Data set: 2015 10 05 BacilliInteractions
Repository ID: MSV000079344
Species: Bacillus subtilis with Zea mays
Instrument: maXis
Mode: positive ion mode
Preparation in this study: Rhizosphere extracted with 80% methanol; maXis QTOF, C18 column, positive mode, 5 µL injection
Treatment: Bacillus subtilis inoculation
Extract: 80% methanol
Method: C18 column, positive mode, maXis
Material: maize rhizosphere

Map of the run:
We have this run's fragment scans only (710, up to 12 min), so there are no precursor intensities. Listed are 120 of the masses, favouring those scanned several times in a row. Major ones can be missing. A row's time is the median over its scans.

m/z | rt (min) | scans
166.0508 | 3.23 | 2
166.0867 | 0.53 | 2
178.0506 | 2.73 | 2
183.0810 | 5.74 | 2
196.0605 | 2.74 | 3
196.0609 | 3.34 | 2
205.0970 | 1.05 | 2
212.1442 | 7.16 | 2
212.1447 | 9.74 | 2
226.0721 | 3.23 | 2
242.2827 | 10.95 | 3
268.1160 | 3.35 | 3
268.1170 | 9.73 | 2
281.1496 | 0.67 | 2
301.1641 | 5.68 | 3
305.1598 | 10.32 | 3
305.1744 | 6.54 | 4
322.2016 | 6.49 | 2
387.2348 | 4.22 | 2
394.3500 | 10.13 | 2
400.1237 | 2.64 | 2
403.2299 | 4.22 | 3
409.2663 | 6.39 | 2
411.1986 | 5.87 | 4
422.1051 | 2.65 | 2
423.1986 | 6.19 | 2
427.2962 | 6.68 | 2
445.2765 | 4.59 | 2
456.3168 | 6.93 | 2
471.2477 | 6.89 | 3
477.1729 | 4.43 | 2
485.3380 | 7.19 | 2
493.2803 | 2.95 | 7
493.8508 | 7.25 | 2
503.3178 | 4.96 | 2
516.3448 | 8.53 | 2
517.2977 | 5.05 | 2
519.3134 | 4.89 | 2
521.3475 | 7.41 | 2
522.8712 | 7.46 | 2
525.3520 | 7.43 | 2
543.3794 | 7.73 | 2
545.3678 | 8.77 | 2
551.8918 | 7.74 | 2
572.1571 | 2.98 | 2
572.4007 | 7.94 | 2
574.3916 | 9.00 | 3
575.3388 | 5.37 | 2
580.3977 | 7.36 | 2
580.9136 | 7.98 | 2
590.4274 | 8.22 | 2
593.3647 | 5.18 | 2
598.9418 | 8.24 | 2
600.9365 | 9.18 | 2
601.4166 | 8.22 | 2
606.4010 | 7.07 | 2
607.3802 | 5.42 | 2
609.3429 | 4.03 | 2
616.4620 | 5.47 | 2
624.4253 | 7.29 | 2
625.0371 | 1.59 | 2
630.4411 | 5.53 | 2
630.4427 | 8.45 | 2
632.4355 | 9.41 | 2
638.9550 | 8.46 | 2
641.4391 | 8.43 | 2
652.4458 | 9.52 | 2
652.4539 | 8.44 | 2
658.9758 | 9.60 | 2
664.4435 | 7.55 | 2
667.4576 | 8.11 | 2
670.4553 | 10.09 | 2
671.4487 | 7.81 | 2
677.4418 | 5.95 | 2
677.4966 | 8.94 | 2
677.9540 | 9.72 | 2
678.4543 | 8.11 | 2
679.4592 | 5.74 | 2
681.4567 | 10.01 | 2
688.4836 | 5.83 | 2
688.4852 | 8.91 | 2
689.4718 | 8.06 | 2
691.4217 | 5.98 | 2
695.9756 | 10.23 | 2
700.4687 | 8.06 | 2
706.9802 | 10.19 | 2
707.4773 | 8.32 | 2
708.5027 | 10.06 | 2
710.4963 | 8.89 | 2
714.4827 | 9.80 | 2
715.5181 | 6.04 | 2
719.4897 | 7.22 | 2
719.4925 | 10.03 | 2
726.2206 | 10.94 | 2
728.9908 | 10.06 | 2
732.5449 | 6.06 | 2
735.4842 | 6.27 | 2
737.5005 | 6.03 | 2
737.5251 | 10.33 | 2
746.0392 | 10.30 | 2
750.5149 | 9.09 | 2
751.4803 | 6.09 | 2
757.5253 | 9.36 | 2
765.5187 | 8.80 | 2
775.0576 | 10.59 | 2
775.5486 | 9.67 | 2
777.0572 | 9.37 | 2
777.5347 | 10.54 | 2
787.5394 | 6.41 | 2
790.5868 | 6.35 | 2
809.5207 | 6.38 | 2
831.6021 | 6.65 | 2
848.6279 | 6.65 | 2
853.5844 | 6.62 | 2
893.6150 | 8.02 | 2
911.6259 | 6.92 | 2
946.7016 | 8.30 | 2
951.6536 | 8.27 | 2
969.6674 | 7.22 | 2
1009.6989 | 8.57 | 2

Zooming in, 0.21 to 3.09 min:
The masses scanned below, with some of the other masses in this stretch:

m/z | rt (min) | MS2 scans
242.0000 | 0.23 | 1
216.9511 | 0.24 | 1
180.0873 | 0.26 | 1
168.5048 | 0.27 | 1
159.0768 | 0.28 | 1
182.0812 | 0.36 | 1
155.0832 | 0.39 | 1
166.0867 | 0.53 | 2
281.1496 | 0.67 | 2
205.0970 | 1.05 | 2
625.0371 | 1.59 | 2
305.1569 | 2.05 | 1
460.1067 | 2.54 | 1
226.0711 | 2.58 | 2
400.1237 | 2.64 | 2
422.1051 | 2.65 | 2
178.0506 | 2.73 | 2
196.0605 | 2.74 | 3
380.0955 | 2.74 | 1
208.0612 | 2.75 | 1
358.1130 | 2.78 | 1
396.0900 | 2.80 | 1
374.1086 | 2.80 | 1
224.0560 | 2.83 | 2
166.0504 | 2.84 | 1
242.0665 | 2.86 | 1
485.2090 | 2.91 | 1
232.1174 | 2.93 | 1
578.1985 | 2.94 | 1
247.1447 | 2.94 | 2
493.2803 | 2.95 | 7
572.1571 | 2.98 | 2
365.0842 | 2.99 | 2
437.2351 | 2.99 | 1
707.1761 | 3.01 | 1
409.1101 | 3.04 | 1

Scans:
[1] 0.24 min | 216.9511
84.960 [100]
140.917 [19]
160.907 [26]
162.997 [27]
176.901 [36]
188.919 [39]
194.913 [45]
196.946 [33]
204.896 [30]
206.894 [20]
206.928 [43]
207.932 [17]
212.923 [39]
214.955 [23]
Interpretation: Mass differences fit HF to 196.946, C2H4 to 188.919. No formula scored well. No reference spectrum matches.

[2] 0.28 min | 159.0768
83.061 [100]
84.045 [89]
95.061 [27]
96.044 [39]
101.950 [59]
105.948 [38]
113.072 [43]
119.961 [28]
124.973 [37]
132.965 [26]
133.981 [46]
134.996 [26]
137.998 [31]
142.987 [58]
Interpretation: Ion formula probably C6H11N2O3+. Some main peaks are unassigned, so the spectrum may be mixed.

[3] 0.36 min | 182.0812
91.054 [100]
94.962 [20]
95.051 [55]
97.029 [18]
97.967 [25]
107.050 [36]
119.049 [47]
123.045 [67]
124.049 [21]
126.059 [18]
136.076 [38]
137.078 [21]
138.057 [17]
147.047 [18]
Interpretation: The ion is C9H12NO3+.

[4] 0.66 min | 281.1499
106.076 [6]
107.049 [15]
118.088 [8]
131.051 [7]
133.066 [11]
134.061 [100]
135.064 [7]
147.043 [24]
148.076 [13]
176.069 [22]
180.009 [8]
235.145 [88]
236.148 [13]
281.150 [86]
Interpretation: Ion formula probably C14H21N2O4+. (p = 0.90).
Peak assignments: 107.049: C7H7O+ | 118.088: C5H12NO2+ | 133.066: C9H9O+ | 134.061: C8H8NO+ | 147.043: C9H7O2+ | 148.076: C9H10NO+ | 176.069: C10H10NO2+ | 235.145: C13H19N2O2+ | 281.150: precursor
Ranked candidates for C14H20N2O4 [M+H]+: 16% CCC(C)C(N=Cc1c(CO)cnc(C)c1O)C(=O)O | 3% Val-Tyr, CC(C)C(N)C(=O)NC(Cc1ccc(O)cc1)C(=O)O | 81% other

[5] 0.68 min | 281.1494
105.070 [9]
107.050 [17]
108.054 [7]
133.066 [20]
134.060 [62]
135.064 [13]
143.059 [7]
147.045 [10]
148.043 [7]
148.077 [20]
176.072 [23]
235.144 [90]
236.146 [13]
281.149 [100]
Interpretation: Ion formula probably C14H21N2O4+. (p = 0.90).
Peak assignments: 105.070: C8H9+ | 107.050: C7H7O+ | 133.066: C9H9O+ | 134.060: C8H8NO+ | 147.045: C9H7O2+ | 148.077: C9H10NO+ | 176.072: C10H10NO2+ | 235.144: C13H19N2O2+ | 281.149: precursor
Ranked candidates for C14H20N2O4 [M+H]+: 16% CCC(C)C(N=Cc1c(CO)cnc(C)c1O)C(=O)O | 3% Val-Tyr, CC(C)C(N)C(=O)NC(Cc1ccc(O)cc1)C(=O)O | 81% other

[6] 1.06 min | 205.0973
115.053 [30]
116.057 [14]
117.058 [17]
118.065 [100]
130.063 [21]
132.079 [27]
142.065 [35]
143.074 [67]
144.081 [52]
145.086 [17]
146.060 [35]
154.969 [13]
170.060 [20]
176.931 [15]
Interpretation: Formula C11H12N2O2, ion [M+H]+. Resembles Tryptophan (c12ccccc1c(CC(N)C(=O)O)c[nH]2) but not peak for peak; possibly an isomer.
Peak assignments: 118.065: C8H8N+ | 142.065: C10H8N+ | 144.081: C10H10N+ | 146.060: C9H8NO+ | 170.060: C11H8NO+

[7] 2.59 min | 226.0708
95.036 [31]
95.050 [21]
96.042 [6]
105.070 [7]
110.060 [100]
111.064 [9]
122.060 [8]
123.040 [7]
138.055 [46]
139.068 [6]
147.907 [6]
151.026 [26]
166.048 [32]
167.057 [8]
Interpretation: Ion C10H12NO5+, likely [M+H]+ of C10H11NO5; structure open. (p = 0.80).
Peak assignments: 95.050: C6H7O+ | 105.070: C8H9+ | 110.060: C6H8NO+ | 122.060: C7H8NO+ | 138.055: C7H8NO2+

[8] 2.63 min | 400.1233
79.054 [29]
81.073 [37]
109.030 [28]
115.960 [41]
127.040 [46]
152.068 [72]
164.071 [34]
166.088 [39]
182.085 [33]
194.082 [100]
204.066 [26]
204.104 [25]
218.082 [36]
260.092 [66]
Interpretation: Ion formula probably C17H22NO10+. (p = 0.59).
Peak assignments: 79.054: C6H7+ | 109.030: C6H5O2+ | 127.040: C6H7O3+ | 164.071: C9H10NO2+ | 166.088: C9H12NO2+ | 194.082: C10H12NO3+ | 204.066: C11H10NO3+ | 218.082: C12H12NO3+ | 260.092: C14H14NO4+

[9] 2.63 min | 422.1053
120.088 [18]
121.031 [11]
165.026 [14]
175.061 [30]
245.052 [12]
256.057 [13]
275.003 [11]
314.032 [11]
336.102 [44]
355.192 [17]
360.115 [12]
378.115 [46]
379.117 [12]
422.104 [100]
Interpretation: Ion C17H21NNaO10+, likely [M+Na]+ of C17H21NO10; structure open. This ion alone may not settle the call. (p = 0.91).
Peak assignments: 175.061: C7H11O5+ | 245.052: C6H13O10+ | 256.057: C12H11NNaO4+ | 378.115: C16H21NNaO8+ | 422.104: precursor

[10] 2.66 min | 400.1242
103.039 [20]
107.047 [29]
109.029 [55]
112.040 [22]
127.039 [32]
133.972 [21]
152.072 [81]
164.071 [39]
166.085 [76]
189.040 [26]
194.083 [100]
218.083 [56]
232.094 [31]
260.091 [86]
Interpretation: Elutes with scan 9, and the two masses fit one molecule, C17H21NO10, as [M+Na]+ there and [M+H]+ here. The ion is then C17H22NO10+.
Peak assignments: 103.039: C4H7O3+ | 109.029: C6H5O2+ | 112.040: C5H6NO2+ | 127.039: C6H7O3+ | 133.972: C2NO6+ | 164.071: C9H10NO2+ | 166.085: C9H12NO2+ | 189.040: C7H9O6+ | 194.083: C10H12NO3+ | 260.091: C14H14NO4+
Ranked candidates for C17H21NO10 [M+H]+: 14% O=C(O)CC(=O)OCC1OC(N2C(=O)C3CC=CCC3C2=O)C(O)C(O)C1O (in silico) | 86% other

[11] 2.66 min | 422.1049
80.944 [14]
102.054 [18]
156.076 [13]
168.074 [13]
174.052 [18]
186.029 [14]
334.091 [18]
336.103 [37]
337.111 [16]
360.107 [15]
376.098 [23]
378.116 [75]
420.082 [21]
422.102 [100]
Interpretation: Mass differences fit CO2 to 378.116. Fragments with one fitting formula: 102.054 C4H8NO2+. Tentative formulas, best first: C14H20N3O12+ 0.25. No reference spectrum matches.

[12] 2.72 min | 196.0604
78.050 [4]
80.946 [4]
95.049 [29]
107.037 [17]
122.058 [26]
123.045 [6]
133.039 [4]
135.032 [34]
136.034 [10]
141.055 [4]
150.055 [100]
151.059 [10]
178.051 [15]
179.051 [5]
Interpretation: Ion C9H10NO4+, likely [M+H]+ of C9H9NO4; structure open. (p = 0.94).
Peak assignments: 95.049: C6H7O+ | 123.045: C7H7O2+ | 141.055: C7H9O3+ | 150.055: C8H8NO2+ | 178.051: C9H8NO3+
Ranked candidates for C9H9NO4 [M+H]+: 29% 2-Hydroxy-7-methoxy-2H-1,4-benzoxazin-3(4H)-one, COc1ccc2c(c1)OC(O)C(=O)N2 | 71% other

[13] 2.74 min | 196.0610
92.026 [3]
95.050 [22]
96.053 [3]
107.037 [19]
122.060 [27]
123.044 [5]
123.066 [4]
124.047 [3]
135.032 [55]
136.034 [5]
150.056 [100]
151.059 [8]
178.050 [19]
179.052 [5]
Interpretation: Ion C9H10NO4+, likely [M+H]+ of C9H9NO4; structure open. (p = 0.96).
Peak assignments: 95.050: C6H7O+ | 122.060: C7H8NO+ | 123.044: C7H7O2+ | 150.056: C8H8NO2+ | 178.050: C9H8NO3+
Ranked candidates for C9H9NO4 [M+H]+: 29% 2-Hydroxy-7-methoxy-2H-1,4-benzoxazin-3(4H)-one, COc1ccc2c(c1)OC(O)C(=O)N2 | 71% other

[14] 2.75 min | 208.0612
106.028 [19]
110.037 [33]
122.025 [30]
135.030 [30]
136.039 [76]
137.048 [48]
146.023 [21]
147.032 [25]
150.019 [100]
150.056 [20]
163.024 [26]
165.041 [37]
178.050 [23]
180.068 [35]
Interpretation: Ion formula probably C10H10NO4+. (p = 0.61).
Peak assignments: 106.028: C6H4NO+ | 136.039: C7H6NO2+ | 150.019: C7H4NO3+ | 150.056: C8H8NO2+ | 178.050: C9H8NO3+
Ranked candidates for C10H9NO4 [M+H]+: 20% 4,6-dimethoxy-1H-indole-2,3-dione, COc1cc2c(c(OC)c1)C(=O)C(=O)N2 | 9% 5,7-dimethoxy-1H-indole-2,3-dione, COc1cc(OC)c2c(c1)C(=O)C(=O)N2 | 71% other

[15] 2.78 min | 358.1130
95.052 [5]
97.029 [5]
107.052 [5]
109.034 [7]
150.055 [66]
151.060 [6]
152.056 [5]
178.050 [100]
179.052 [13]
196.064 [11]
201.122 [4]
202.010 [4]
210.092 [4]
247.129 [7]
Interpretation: Tentatively HMBOA + O-Hex, COc1ccc2c(c1)OC(OC1OC(CO)C(O)C(O)C1O)C(=O)N2 or a related isomer (C15H19NO9, [M+H]+). (p = 0.69).
Peak assignments: 97.029: C5H5O2+ | 150.055: C8H8NO2+ | 152.056: C4H10NO5+ | 178.050: C9H8NO3+ | 210.092: C14H12NO+

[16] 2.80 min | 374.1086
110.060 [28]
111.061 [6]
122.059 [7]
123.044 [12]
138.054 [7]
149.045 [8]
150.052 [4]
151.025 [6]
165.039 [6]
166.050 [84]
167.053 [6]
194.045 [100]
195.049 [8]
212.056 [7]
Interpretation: [M+H]+ of C15H19NO10. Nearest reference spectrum DIMBOA + O-Hex, COc1ccc2c(c1)OC(OC1OC(CO)C(O)C(O)C1O)C(=O)N2O; the fit is partial, so an isomer is as likely.
Peak assignments: 110.060: C6H8NO+ | 122.059: C7H8NO+ | 138.054: C7H8NO2+ | 149.045: C5H9O5+ | 166.050: C8H8NO3+ | 194.045: C9H8NO4+ | 212.056: C9H10NO5+

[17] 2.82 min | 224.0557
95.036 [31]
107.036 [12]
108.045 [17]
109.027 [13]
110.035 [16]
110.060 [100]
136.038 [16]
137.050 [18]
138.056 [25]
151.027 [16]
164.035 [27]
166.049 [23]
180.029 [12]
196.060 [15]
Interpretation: Ion C10H10NO5+, likely [M+H]+ of C10H9NO5; structure open. (p = 0.92).
Peak assignments: 108.045: C6H6NO+ | 110.060: C6H8NO+ | 138.056: C7H8NO2+ | 164.035: C8H6NO3+ | 166.049: C8H8NO3+ | 180.029: C8H6NO4+ | 196.060: C9H10NO4+
Ranked candidates for C10H9NO5 [M+H]+: 8% 6,7-dimethoxy-1H-3,1-benzoxazine-2,4-dione, COc1cc2[nH]c(=O)oc(=O)c2cc1OC | 6% 6,7-dimethoxy-4H-1,4-benzoxazine-2,3-dione, COc1cc2[nH]c(=O)c(=O)oc2cc1OC | 4% 8-methoxy-3-oxo-4H-1,4-benzoxazine-6-carboxylic acid, COc1cc(C(=O)O)cc2c1OCC(=O)N2 | 82% other

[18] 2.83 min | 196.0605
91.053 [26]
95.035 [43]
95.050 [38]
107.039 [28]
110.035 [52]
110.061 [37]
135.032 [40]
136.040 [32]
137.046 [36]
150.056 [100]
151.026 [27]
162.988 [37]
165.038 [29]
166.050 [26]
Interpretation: The ion is C9H10NO4+. (p = 0.99).
Peak assignments: 91.053: C7H7+ | 95.050: C6H7O+ | 110.061: C6H8NO+ | 136.040: C7H6NO2+ | 150.056: C8H8NO2+ | 166.050: C8H8NO3+

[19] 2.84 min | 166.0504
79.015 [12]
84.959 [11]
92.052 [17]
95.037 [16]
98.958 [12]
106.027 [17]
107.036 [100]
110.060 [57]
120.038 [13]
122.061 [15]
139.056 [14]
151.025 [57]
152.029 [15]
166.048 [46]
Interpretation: Ion C8H8NO3+, likely [M+H]+ of C8H7NO3; structure open. (p = 0.90).
Peak assignments: 110.060: C6H8NO+ | 122.061: C7H8NO+
Ranked candidates for C8H7NO3 [M+H]+: 43% Coixol, COc1ccc2nc(O)oc2c1 | 5% 5-Pyridoxolactone, Cc1ncc2c(c1O)COC2=O | 3% 2-methoxy-1,3-benzoxazol-6-ol, COc1nc2ccc(O)cc2o1 | 49% other

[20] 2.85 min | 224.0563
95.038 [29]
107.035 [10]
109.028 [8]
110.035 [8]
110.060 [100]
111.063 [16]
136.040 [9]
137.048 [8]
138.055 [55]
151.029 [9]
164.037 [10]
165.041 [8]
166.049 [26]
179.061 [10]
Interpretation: Ion C10H10NO5+, likely [M+H]+ of C10H9NO5; structure open. This scan alone may not settle the call. (p = 0.85).
Peak assignments: 109.028: C6H5O2+ | 110.060: C6H8NO+ | 136.040: C7H6NO2+ | 138.055: C7H8NO2+ | 166.049: C8H8NO3+
Ranked candidates for C10H9NO5 [M+H]+: 7% 6,7-dimethoxy-1H-3,1-benzoxazine-2,4-dione, COc1cc2[nH]c(=O)oc(=O)c2cc1OC | 5% 6,7-dimethoxy-4H-1,4-benzoxazine-2,3-dione, COc1cc2[nH]c(=O)c(=O)oc2cc1OC | 4% 8-methoxy-3-oxo-4H-1,4-benzoxazine-6-carboxylic acid, COc1cc(C(=O)O)cc2c1OCC(=O)N2 | 84% other

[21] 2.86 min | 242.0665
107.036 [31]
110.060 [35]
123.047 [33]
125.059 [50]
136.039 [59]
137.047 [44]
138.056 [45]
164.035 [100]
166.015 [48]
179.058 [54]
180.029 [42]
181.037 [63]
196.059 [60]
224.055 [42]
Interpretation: Ion C10H12NO6+, likely [M+H]+ of C10H11NO6; structure open. (p = 0.96).
Peak assignments: 110.060: C6H8NO+ | 125.059: C7H9O2+ | 136.039: C7H6NO2+ | 138.056: C7H8NO2+ | 164.035: C8H6NO3+ | 166.015: C7H4NO4+ | 180.029: C8H6NO4+ | 196.059: C9H10NO4+ | 224.055: C10H10NO5+

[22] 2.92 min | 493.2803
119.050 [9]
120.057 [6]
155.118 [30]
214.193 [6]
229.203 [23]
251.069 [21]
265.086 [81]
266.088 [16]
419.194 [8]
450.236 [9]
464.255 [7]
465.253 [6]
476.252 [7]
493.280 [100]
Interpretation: Ion C28H37N4O4+, likely [M+H]+ of C28H36N4O4; structure open. (p = 0.92).
Peak assignments: 119.050: C8H7O+ | 155.118: C8H15N2O+ | 229.203: C11H25N4O+ | 265.086: C17H13O3+ | 450.236: C26H32N3O4+ | 464.255: C27H34N3O4+ | 465.253: C26H33N4O4+ | 476.252: C28H34N3O4+ | 493.280: precursor
Ranked candidates for C28H36N4O4 [M+H]+: 27% O=C1C2c3cc(ccc3OC2c2ccc(O)cc2)C2CC(O)=NCCCN1CCCCNCCCN2 | 15% O=C1CC2NCCCNCCCCN(CCCN1)C(=O)C=Cc1ccc(O)c(c1)Oc1ccc2cc1 | 14% O=C1CC2NCCCNCCCCN(CCCN1)C(=O)C1c3c(cccc32)OC1c1ccc(O)cc1 | 44% other

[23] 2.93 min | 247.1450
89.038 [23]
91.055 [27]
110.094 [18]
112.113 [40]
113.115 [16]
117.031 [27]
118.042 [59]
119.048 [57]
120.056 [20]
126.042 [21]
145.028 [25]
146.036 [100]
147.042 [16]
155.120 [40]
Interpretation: Fragments with one fitting formula: 112.113 C7H14N+, 91.055 C7H7+. Often a marker: 91.055 (benzyl or tropylium); isomers are possible. No formula scored well. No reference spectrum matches.

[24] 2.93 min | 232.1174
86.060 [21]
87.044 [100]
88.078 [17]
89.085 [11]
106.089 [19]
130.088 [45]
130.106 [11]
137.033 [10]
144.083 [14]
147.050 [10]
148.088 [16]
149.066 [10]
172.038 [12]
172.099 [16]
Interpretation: Ion C10H18NO5+, likely [M+H]+ of C10H17NO5; structure open. (p = 0.79).
Peak assignments: 86.060: C4H8NO+ | 87.044: C4H7O2+ | 130.088: C6H12NO2+
Ranked candidates for C10H17NO5 [M+H]+: 38% 2-[acetyl(2-acetyloxyethyl)amino]ethyl acetate, CC(=O)OCCN(CCOC(C)=O)C(C)=O | 62% other

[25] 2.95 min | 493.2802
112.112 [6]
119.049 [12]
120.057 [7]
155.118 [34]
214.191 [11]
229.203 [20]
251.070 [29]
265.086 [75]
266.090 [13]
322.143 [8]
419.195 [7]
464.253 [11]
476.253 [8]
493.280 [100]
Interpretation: Tentatively O=C1C2c3cc(ccc3OC2c2ccc(O)cc2)C2CC(O)=NCCCN1CCCCNCCCN2 or a related isomer (C28H36N4O4, [M+H]+). (p = 0.51).
Peak assignments: 112.112: C7H14N+ | 119.049: C8H7O+ | 155.118: C8H15N2O+ | 214.191: C11H24N3O+ | 229.203: C11H25N4O+ | 251.070: C16H11O3+ | 265.086: C17H13O3+ | 322.143: C20H20NO3+ | 419.195: C25H27N2O4+ | 464.253: C27H34N3O4+ | 476.253: C28H34N3O4+ | 493.280: precursor
Ranked candidates for C28H36N4O4 [M+H]+: 35% O=C1C2c3cc(ccc3OC2c2ccc(O)cc2)C2CC(O)=NCCCN1CCCCNCCCN2 | 12% O=C1CC2NCCCNCCCCN(CCCN1)C(=O)C=Cc1ccc(O)c(c1)Oc1ccc2cc1 | 11% O=C1CC2NCCCNCCCCN(CCCN1)C(=O)C1c3c(cccc32)OC1c1ccc(O)cc1 | 6% O=C1CC2NCCCCNCCCN(CCCN1)C(=O)C1c3cc2ccc3OC1c1ccc(O)cc1 | 36% other

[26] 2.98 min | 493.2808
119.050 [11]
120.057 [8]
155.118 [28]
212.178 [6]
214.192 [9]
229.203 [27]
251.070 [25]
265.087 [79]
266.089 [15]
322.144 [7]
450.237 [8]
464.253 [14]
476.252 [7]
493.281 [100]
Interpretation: Tentatively O=C1C2c3cc(ccc3OC2c2ccc(O)cc2)C2CC(O)=NCCCN1CCCCNCCCN2 or a related isomer (C28H36N4O4, [M+H]+). (p = 0.51).
Peak assignments: 119.050: C8H7O+ | 155.118: C8H15N2O+ | 214.192: C11H24N3O+ | 229.203: C11H25N4O+ | 251.070: C16H11O3+ | 265.087: C17H13O3+ | 322.144: C20H20NO3+ | 450.237: C26H32N3O4+ | 464.253: C27H34N3O4+ | 476.252: C28H34N3O4+ | 493.281: precursor
Ranked candidates for C28H36N4O4 [M+H]+: 35% O=C1C2c3cc(ccc3OC2c2ccc(O)cc2)C2CC(O)=NCCCN1CCCCNCCCN2 | 12% O=C1CC2NCCCNCCCCN(CCCN1)C(=O)C=Cc1ccc(O)c(c1)Oc1ccc2cc1 | 11% O=C1CC2NCCCNCCCCN(CCCN1)C(=O)C1c3c(cccc32)OC1c1ccc(O)cc1 | 6% O=C1CC2NCCCCNCCCN(CCCN1)C(=O)C1c3cc2ccc3OC1c1ccc(O)cc1 | 36% other

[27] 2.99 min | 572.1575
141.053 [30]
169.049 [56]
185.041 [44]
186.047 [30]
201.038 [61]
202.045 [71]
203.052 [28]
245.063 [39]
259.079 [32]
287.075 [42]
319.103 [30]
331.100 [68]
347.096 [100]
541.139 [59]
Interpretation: Ion formula probably C22H31NNaO15+. (p = 0.64).
Peak assignments: 141.053: C5H10NaO3+ | 169.049: C8H9O4+ | 185.041: C6H10NaO5+ | 201.038: C6H10NaO6+ | 203.052: C6H12NaO6+ | 245.063: C8H14NaO7+ | 259.079: C9H16NaO7+

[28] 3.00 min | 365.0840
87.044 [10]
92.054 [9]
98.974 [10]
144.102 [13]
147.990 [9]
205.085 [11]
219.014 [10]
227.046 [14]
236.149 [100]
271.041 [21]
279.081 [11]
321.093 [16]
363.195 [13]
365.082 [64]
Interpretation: Mass differences fit CO2 to 321.093. Fragments with one fitting formula: 87.044 C4H7O2+. No formula scored well. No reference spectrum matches.

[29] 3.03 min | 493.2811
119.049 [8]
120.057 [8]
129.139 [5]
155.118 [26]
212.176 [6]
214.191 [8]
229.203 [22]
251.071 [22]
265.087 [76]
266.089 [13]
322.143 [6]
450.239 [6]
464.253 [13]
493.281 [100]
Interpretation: Tentatively O=C1C2c3cc(ccc3OC2c2ccc(O)cc2)C2CC(O)=NCCCN1CCCCNCCCN2 or a related isomer (C28H36N4O4, [M+H]+). (p = 0.51).
Peak assignments: 119.049: C8H7O+ | 120.057: C6H6N3+ | 129.139: C7H17N2+ | 155.118: C8H15N2O+ | 212.176: C11H22N3O+ | 214.191: C11H24N3O+ | 229.203: C11H25N4O+ | 251.071: C16H11O3+ | 265.087: C17H13O3+ | 322.143: C20H20NO3+ | 450.239: C26H32N3O4+ | 464.253: C27H34N3O4+ | 493.281: precursor
Ranked candidates for C28H36N4O4 [M+H]+: 35% O=C1C2c3cc(ccc3OC2c2ccc(O)cc2)C2CC(O)=NCCCN1CCCCNCCCN2 | 12% O=C1CC2NCCCNCCCCN(CCCN1)C(=O)C=Cc1ccc(O)c(c1)Oc1ccc2cc1 | 11% O=C1CC2NCCCNCCCCN(CCCN1)C(=O)C1c3c(cccc32)OC1c1ccc(O)cc1 | 6% O=C1CC2NCCCCNCCCN(CCCN1)C(=O)C1c3cc2ccc3OC1c1ccc(O)cc1 | 36% other

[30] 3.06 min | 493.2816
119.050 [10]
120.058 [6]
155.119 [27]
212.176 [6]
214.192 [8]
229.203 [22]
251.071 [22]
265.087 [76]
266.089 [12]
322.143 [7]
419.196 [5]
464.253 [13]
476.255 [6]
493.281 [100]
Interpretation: Tentatively O=C1C2c3cc(ccc3OC2c2ccc(O)cc2)C2CC(O)=NCCCN1CCCCNCCCN2 or a related isomer (C28H36N4O4, [M+H]+). (p = 0.51). Class: 2-arylbenzofuran flavonoids.
Peak assignments: 119.050: C8H7O+ | 155.119: C8H15N2O+ | 212.176: C11H22N3O+ | 214.192: C11H24N3O+ | 229.203: C11H25N4O+ | 251.071: C16H11O3+ | 265.087: C17H13O3+ | 322.143: C20H20NO3+ | 419.196: C25H27N2O4+ | 464.253: C27H34N3O4+ | 476.255: C28H34N3O4+ | 493.281: precursor
Ranked candidates for C28H36N4O4 [M+H]+: 35% O=C1C2c3cc(ccc3OC2c2ccc(O)cc2)C2CC(O)=NCCCN1CCCCNCCCN2 | 12% O=C1CC2NCCCNCCCCN(CCCN1)C(=O)C=Cc1ccc(O)c(c1)Oc1ccc2cc1 | 11% O=C1CC2NCCCNCCCCN(CCCN1)C(=O)C1c3c(cccc32)OC1c1ccc(O)cc1 | 6% O=C1CC2NCCCCNCCCN(CCCN1)C(=O)C1c3cc2ccc3OC1c1ccc(O)cc1 | 36% other

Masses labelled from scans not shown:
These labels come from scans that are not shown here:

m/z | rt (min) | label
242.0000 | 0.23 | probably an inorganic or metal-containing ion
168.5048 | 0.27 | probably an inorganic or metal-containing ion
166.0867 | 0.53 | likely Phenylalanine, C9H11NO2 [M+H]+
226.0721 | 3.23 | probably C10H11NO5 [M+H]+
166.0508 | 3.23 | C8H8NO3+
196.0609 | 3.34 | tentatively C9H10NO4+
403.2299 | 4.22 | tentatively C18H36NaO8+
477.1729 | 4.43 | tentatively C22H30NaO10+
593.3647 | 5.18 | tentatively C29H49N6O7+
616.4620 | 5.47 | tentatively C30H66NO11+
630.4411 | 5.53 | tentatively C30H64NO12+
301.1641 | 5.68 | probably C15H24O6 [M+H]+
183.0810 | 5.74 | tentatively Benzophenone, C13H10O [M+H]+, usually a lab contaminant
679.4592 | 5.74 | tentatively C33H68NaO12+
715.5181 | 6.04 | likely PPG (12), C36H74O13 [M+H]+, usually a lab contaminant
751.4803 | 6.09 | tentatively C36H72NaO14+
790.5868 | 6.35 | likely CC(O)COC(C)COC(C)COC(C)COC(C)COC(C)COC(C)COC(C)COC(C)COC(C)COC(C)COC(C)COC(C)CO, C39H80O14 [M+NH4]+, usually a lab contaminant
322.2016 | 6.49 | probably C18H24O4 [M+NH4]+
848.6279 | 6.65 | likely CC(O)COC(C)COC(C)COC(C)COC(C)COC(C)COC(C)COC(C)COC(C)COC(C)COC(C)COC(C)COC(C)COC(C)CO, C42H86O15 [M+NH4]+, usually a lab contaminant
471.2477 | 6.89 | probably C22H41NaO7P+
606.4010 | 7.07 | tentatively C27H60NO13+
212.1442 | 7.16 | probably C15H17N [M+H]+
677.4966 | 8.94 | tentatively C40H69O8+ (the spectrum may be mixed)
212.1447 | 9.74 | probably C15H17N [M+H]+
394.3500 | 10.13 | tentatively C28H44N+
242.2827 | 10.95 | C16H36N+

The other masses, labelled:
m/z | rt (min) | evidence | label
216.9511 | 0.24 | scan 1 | not assigned
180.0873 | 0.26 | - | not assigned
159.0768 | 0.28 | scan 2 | tentatively C6H11N2O3+ (the spectrum may be mixed)
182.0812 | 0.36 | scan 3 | probably C9H12NO3+
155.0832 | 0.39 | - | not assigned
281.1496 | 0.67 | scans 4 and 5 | tentatively C14H21N2O4+
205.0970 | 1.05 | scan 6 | tentatively Tryptophan or an isomer, C11H12N2O2 [M+H]+
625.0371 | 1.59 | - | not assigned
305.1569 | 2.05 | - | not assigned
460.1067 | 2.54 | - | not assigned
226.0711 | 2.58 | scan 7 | probably C10H11NO5 [M+H]+
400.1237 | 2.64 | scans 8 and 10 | probably C17H21NO10 [M+H]+
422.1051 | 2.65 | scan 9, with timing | probably [M+Na]+ of the molecule that gives 400.1237 (C17H21NO10)
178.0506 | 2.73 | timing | probably [M+H-H2O]+ of the molecule that gives 196.0605 (C9H9NO4)
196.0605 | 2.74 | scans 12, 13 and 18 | probably C9H9NO4 [M+H]+
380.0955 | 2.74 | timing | probably [M+Na]+ of the molecule that gives 358.1130 (tentatively HMBOA + O-Hex or an isomer)
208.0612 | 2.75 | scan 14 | tentatively C10H10NO4+
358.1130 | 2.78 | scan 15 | tentatively HMBOA + O-Hex or an isomer, C15H19NO9 [M+H]+
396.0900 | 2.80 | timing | probably [M+Na]+ of the molecule that gives 374.1086 (tentatively DIMBOA + O-Hex or an isomer)
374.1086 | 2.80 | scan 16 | tentatively DIMBOA + O-Hex or an isomer, C15H19NO10 [M+H]+
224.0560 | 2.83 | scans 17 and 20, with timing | probably [M+H-H2O]+ of the molecule that gives 242.0665 (C10H11NO6)
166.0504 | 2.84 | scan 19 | probably C8H7NO3 [M+H]+
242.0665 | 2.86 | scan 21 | probably C10H11NO6 [M+H]+
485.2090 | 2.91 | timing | probably [2M+Na]+ of the molecule that gives 232.1174 (C10H17NO5)
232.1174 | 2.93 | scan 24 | probably C10H17NO5 [M+H]+
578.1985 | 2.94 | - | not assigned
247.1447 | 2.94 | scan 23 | not assigned
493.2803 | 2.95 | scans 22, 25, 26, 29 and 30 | tentatively O=C1C2c3cc(ccc3OC2c2ccc(O)cc2)C2CC(O)=NCCCN1CCCCNCCCN2 or an isomer, C28H36N4O4 [M+H]+
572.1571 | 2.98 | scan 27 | tentatively C22H31NNaO15+
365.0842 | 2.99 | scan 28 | not assigned
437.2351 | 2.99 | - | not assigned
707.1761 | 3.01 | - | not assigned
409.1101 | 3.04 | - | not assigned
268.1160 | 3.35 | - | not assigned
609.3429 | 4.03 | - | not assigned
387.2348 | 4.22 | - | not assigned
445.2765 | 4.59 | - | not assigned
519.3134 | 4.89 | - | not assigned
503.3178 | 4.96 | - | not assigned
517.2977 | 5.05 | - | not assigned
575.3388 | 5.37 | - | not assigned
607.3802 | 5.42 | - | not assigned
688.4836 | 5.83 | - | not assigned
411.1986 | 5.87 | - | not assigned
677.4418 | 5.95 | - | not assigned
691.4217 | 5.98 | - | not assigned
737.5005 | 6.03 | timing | probably [M+Na]+ of the molecule that gives 715.5181 (likely PPG (12)), usually a lab contaminant
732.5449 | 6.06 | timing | probably [M+NH4]+ of the molecule that gives 715.5181 (likely PPG (12)), usually a lab contaminant
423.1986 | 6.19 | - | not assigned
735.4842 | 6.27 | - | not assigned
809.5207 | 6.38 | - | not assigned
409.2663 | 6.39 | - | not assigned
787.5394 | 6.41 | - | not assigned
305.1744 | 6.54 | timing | probably [M+H]+ of the molecule that gives 322.2016 (C18H24O4)
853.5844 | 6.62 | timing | probably [M+Na]+ of the molecule that gives 848.6279 (C42H86O15), usually a lab contaminant
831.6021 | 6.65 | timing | probably [M+H]+ of the molecule that gives 848.6279 (C42H86O15), usually a lab contaminant
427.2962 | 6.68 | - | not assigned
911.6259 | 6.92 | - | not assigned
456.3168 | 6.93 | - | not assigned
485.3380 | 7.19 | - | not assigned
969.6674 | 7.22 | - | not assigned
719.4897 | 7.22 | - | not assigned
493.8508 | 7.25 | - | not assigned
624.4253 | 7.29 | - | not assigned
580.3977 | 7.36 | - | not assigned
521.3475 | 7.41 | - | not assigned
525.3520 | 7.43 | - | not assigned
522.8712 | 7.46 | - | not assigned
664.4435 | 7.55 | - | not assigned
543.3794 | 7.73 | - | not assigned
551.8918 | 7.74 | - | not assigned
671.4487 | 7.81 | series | probably a PEG-type polymer or detergent, one of a series 44.026 Da apart in neutral mass
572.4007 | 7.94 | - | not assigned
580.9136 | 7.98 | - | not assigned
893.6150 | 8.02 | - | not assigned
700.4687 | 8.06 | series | probably a PEG-type polymer or detergent, one of a series 44.026 Da apart in neutral mass
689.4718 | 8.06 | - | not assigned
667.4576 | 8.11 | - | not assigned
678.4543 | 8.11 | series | probably a PEG-type polymer or detergent, one of a series 44.026 Da apart in neutral mass
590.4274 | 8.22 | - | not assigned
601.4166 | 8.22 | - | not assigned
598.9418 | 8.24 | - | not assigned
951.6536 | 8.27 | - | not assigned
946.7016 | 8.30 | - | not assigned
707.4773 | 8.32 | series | probably a PEG-type polymer or detergent, one of a series 44.026 Da apart in neutral mass
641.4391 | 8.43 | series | probably a PEG-type polymer or detergent, one of a series 44.026 Da apart in neutral mass
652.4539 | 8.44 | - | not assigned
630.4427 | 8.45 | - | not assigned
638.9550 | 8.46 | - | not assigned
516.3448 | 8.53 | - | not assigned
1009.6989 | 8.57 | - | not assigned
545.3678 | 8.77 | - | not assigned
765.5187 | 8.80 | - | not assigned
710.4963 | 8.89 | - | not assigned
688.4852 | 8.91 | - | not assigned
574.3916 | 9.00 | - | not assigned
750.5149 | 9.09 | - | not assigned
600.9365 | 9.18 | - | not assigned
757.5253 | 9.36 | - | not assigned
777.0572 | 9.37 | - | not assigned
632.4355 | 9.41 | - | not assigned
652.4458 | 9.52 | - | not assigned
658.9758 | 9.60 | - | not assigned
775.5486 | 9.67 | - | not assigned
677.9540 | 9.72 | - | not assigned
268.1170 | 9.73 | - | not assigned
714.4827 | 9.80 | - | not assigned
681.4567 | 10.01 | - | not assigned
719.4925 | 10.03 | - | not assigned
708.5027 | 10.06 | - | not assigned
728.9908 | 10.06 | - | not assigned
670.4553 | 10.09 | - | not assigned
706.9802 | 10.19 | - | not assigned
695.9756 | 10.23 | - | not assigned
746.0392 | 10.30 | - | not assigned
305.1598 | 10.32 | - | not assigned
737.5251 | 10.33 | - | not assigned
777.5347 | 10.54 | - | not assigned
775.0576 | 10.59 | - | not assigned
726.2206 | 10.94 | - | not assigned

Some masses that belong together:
- At 2.64 min, 2 masses probably come from one molecule, C17H21NO10: 400.1237 [M+H]+ and 422.1051 [M+Na]+.
- At 2.74 min, 2 masses probably come from one molecule, C9H9NO4: 196.0605 [M+H]+ and 178.0506 [M+H-H2O]+.
- At 2.78 min, 2 masses probably come from one molecule, tentatively HMBOA + O-Hex or an isomer (C15H19NO9): 358.1130 [M+H]+ and 380.0955 [M+Na]+.
- At 2.80 min, 2 masses probably come from one molecule, tentatively DIMBOA + O-Hex or an isomer (C15H19NO10): 374.1086 [M+H]+ and 396.0900 [M+Na]+.
- At 2.86 min, 2 masses probably come from one molecule, C10H11NO6: 242.0665 [M+H]+ and 224.0560 [M+H-H2O]+.
- At 2.93 min, 2 masses probably come from one molecule, C10H17NO5: 232.1174 [M+H]+ and 485.2090 [2M+Na]+.
- At 6.04 min, 3 masses probably come from one molecule, likely PPG (12) (C36H74O13), usually a lab contaminant: 715.5181 [M+H]+, 737.5005 [M+Na]+ and 732.5449 [M+NH4]+.
- At 6.49 min, 2 masses probably come from one molecule, C18H24O4: 322.2016 [M+NH4]+ and 305.1744 [M+H]+.
- At 6.65 min, 3 masses probably come from one molecule, likely CC(O)COC(C)COC(C)COC(C)COC(C)COC(C)COC(C)COC(C)COC(C)COC(C)COC(C)COC(C)COC(C)COC(C)CO (C42H86O15), usually a lab contaminant: 848.6279 [M+NH4]+, 831.6021 [M+H]+ and 853.5844 [M+Na]+.